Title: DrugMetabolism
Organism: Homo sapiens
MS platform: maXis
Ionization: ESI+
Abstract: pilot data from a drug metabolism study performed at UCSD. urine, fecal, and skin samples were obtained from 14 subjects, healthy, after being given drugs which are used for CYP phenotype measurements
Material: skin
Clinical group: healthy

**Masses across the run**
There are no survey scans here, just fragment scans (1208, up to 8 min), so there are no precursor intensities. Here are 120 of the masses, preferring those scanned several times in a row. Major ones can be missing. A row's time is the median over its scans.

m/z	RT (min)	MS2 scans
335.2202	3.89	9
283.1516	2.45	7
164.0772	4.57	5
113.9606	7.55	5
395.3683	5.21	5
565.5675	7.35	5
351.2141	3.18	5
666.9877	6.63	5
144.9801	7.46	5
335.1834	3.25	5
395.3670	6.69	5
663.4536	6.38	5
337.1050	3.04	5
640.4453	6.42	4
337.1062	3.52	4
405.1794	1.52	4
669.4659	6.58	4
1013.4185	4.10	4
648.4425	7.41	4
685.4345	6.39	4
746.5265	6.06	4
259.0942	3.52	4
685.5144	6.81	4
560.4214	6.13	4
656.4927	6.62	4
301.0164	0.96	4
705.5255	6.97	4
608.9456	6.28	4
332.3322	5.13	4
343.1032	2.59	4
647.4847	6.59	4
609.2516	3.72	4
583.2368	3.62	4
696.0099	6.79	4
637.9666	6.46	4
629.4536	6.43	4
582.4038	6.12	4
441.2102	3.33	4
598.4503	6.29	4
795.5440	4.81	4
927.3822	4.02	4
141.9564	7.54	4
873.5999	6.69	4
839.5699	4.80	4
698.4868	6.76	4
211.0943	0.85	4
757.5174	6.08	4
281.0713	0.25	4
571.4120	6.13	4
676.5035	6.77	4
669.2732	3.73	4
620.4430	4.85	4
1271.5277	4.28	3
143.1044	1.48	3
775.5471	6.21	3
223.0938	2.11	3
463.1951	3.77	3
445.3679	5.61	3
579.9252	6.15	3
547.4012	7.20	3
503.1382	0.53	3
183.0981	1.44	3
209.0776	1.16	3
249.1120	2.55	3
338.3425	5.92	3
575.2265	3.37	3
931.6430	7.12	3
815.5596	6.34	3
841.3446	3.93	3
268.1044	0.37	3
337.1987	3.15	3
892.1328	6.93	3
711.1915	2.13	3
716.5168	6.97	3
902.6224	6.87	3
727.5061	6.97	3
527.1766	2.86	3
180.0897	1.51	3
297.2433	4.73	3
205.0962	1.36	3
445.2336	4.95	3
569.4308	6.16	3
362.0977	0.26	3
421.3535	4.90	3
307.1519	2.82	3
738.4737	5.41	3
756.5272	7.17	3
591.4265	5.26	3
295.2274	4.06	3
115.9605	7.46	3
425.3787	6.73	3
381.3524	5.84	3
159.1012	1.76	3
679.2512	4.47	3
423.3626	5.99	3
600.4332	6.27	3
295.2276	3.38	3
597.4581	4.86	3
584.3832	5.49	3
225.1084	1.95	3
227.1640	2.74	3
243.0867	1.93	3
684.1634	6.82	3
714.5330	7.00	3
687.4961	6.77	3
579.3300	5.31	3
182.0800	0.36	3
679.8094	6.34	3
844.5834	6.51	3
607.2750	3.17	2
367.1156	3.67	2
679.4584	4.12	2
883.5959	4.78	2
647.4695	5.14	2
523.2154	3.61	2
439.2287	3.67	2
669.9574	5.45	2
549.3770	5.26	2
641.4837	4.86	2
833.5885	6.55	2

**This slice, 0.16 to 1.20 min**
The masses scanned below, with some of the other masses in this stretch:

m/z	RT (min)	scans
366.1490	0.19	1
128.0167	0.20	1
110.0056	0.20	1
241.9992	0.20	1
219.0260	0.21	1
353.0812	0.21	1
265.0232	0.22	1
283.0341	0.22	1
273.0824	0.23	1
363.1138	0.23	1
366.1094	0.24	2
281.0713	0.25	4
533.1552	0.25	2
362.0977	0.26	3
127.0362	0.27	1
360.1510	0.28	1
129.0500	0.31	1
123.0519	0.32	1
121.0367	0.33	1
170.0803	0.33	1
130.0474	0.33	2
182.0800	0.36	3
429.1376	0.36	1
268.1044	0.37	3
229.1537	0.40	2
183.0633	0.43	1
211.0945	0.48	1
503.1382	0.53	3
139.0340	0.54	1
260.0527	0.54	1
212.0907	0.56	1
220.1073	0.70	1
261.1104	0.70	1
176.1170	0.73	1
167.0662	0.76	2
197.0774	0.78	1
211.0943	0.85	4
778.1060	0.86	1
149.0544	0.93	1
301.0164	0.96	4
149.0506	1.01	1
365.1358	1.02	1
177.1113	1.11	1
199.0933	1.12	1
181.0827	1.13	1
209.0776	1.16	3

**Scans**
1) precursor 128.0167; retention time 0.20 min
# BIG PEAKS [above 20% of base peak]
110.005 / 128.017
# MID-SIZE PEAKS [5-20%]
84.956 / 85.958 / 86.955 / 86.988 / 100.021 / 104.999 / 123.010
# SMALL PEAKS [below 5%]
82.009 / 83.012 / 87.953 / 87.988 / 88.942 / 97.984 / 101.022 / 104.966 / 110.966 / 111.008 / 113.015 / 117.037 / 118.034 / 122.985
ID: Ion formula C5H6NOS+; adduct and structure open.

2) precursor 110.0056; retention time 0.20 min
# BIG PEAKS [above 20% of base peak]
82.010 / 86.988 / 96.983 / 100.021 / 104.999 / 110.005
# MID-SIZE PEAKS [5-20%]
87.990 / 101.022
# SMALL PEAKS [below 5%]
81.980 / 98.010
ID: Ion formula C5H4NS+; adduct and structure open. Another ion of the same compound would help confirm this. Much of the strong signal is not assigned to this ion.

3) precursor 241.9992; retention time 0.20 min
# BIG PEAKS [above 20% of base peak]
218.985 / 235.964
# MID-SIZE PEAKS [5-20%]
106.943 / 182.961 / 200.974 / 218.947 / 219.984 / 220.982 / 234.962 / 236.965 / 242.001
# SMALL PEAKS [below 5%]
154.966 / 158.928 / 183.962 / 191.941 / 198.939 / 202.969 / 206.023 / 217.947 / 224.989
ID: Likely inorganic or metal-containing ion. Confidence 0.80.

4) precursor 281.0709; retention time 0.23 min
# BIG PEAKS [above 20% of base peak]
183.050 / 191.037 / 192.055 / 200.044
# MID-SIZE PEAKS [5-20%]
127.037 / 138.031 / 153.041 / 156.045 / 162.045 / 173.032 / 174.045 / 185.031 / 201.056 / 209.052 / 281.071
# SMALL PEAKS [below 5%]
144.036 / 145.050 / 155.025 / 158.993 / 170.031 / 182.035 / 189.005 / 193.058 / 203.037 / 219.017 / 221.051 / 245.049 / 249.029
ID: Likely calcium adduct ion: CaC12H17O5+. Confidence 0.55.

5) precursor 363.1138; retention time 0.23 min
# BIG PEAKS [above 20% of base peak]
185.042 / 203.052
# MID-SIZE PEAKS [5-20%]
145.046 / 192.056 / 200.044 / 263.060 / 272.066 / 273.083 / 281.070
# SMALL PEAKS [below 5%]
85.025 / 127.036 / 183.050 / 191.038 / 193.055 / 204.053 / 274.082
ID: Formula candidates: C18H17F2N2O4+ 0.12.

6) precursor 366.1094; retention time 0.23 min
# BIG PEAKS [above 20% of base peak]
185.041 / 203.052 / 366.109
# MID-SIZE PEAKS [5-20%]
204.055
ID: Formula candidates: C19H16N3O5+ 0.18.

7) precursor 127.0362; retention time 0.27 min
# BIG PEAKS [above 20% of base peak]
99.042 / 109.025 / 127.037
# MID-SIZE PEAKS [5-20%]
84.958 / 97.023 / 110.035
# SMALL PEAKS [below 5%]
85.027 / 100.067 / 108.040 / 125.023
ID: Losses from the precursor: H2O to 109.025, CO to 99.042.

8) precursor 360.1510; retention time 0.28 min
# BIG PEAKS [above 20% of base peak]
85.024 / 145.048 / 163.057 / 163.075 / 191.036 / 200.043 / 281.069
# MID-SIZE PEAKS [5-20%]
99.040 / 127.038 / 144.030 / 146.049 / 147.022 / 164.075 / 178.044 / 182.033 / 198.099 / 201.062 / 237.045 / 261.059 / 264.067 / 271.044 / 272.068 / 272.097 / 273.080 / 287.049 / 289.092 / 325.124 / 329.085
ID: C12H26NO11+; most likely C12H22O11 as [M+NH4]+. No structure assigned.

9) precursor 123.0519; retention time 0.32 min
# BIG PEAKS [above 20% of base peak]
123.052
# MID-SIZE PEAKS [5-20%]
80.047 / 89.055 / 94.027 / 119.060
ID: Ion formula probably CH7N4O3+. This scan alone may not settle the call.

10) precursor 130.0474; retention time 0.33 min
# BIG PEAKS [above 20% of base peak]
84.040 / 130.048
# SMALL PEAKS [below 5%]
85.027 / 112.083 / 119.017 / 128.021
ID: Ion formula C3H9NNaO3+; adduct and structure open. This scan alone may not settle the call. Confidence 0.94.
Peaks:
  84.040: C2H7NNaO+
  85.027: C2H6NaO2+
  130.048: precursor

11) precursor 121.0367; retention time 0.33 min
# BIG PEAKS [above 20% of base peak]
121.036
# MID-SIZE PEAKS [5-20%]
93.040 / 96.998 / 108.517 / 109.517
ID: Ion formula probably C4H6N2NaO+. Another ion of the same compound would help confirm this.

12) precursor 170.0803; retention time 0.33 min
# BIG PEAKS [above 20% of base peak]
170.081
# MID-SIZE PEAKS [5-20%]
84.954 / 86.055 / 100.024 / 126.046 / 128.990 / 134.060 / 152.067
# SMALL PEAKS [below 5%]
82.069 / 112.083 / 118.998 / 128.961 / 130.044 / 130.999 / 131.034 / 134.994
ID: Ion formula probably C8H12NO3+. This scan alone may not settle the call.

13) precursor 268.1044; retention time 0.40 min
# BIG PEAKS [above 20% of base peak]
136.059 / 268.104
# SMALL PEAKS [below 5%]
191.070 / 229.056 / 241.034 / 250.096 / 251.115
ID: Ion formula probably C10H14N5O4+. Confidence 0.59.
Ranked candidates for C10H13N5O4 [M+H]+:
  Adenosine, Nc1ncnc2c1ncn2C1OC(CO)C(O)C1O, p=0.13
  2-(6-aminopurin-9-yl)-5-methoxyoxolane-3,4-diol, COC1OC(n2cnc3c(N)ncnc32)C(O)C1O, p=0.03
  none of these, p=0.84

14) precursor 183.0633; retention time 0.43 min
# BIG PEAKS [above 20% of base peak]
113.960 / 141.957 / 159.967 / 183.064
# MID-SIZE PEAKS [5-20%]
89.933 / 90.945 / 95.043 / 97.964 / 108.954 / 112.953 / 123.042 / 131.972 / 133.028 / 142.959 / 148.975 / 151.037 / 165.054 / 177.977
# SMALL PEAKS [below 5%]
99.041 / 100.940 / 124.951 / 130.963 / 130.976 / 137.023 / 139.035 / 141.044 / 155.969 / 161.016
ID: Likely inorganic or metal-containing ion. This scan alone may not settle the call. Confidence 0.78.

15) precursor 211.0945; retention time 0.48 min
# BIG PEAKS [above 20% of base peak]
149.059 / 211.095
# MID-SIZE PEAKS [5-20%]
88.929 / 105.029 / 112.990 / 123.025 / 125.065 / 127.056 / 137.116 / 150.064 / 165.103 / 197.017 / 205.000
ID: [M+H]+ of C11H14O4, probably 2-(2-Hydroxyethoxy)ethyl benzoate, O=C(OCCOCCO)c1ccccc1. This scan alone may not settle the call. Confidence 0.70.
Ranked candidates for C11H14O4 [M+H]+:
  2-(2-Hydroxyethoxy)ethyl benzoate, O=C(OCCOCCO)c1ccccc1, p=0.70
  none of these, p=0.30
Peaks:
  149.059: C9H9O2+ (piece *CCOC(=O)c1ccccc1)
  211.095: precursor

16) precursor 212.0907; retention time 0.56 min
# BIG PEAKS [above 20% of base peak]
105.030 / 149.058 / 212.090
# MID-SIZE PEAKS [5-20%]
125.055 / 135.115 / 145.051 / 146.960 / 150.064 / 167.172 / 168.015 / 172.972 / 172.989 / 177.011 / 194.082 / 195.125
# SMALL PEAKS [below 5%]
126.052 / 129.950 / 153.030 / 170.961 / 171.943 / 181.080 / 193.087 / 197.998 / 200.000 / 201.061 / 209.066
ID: Ion formula probably C10H14NO4+. Confidence 0.60.
Ranked candidates for C10H10O4 [M+NH4]+:
  2-formyloxyethyl benzoate, O=COCCOC(=O)c1ccccc1 (in silico), p=0.15
  none of these, p=0.85
Peaks:
  149.058: C9H9O2+
  194.082: C10H12NO3+
  212.090: precursor

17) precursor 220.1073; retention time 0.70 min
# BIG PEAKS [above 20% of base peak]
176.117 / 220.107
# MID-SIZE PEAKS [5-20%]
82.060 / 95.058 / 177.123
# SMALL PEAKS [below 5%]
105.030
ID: Ion formula probably C11H14N3O2+. This spectrum alone may not be enough to confirm it. Confidence 0.71.
Peaks:
  176.117: C10H14N3+
  220.107: precursor

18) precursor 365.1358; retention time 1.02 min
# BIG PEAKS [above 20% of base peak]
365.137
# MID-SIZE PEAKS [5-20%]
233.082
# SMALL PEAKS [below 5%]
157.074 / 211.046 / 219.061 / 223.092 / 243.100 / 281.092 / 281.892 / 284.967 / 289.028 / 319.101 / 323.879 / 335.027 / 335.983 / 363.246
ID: Ion formula probably C20H22NaO5+. Another ion of the same compound would help confirm this.

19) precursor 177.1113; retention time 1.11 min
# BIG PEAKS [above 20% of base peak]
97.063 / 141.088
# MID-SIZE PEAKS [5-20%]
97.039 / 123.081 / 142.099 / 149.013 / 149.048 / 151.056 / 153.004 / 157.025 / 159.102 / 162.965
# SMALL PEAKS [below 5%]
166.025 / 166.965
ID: Ion formula probably C8H17O4+.

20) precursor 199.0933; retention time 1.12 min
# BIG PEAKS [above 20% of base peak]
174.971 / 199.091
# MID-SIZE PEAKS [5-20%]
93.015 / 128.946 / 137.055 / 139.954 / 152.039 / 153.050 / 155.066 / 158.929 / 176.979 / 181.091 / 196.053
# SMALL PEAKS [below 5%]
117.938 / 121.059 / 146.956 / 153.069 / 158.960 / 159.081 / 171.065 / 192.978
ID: Ion formula C8H16NaO4+; adduct and structure open. Another ion of the same compound would help confirm this.

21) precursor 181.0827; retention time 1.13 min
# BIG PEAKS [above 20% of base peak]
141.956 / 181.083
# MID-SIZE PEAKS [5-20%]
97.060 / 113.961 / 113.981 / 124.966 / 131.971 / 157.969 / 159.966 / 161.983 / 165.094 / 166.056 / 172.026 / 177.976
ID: Ion formula C8H14NaO3+; adduct and structure open. Another ion of the same compound would help confirm this.

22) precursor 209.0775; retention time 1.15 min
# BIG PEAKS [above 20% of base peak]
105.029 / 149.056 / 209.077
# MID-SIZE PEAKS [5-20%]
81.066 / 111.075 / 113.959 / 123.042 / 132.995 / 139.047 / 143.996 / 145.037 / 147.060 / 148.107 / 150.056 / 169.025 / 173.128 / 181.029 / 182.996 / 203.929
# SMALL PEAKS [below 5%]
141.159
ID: Ion formula probably C9H14NaO4+. This scan alone may not settle the call.

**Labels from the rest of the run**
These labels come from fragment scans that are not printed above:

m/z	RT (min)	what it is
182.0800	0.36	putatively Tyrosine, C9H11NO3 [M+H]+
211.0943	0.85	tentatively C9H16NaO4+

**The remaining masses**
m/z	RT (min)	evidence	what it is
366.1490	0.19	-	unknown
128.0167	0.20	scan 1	probably C5H6NOS+
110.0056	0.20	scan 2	probably C5H4NS+ (the spectrum may be mixed)
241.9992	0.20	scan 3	probably an inorganic or metal-containing ion
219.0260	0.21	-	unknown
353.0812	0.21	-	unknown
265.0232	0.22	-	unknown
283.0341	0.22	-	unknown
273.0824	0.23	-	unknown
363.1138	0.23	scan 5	unknown
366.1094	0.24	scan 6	unknown
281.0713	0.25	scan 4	probably a calcium adduct ion
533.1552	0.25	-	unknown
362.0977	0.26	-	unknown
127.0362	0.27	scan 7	unknown
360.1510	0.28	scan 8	probably C12H22O11 [M+NH4]+
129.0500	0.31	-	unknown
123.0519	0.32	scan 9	tentatively CH7N4O3+
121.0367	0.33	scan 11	tentatively C4H6N2NaO+
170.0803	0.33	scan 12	tentatively C8H12NO3+
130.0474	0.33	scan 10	probably C3H9NNaO3+
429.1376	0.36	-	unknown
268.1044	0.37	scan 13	tentatively C10H14N5O4+
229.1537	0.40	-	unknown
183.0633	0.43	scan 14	probably an inorganic or metal-containing ion
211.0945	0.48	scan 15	likely 2-(2-Hydroxyethoxy)ethyl benzoate, C11H14O4 [M+H]+, usually a lab contaminant
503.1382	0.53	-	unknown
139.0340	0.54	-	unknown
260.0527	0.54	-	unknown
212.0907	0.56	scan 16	tentatively C10H14NO4+
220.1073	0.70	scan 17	tentatively C11H14N3O2+
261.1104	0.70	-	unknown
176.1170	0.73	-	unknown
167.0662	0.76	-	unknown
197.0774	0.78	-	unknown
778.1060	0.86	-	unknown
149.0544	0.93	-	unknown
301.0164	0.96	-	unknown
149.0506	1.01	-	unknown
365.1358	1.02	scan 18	tentatively C20H22NaO5+
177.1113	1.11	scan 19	tentatively C8H17O4+
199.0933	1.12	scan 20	probably C8H16NaO4+
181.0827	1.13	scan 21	probably C8H14NaO3+
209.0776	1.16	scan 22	tentatively C9H14NaO4+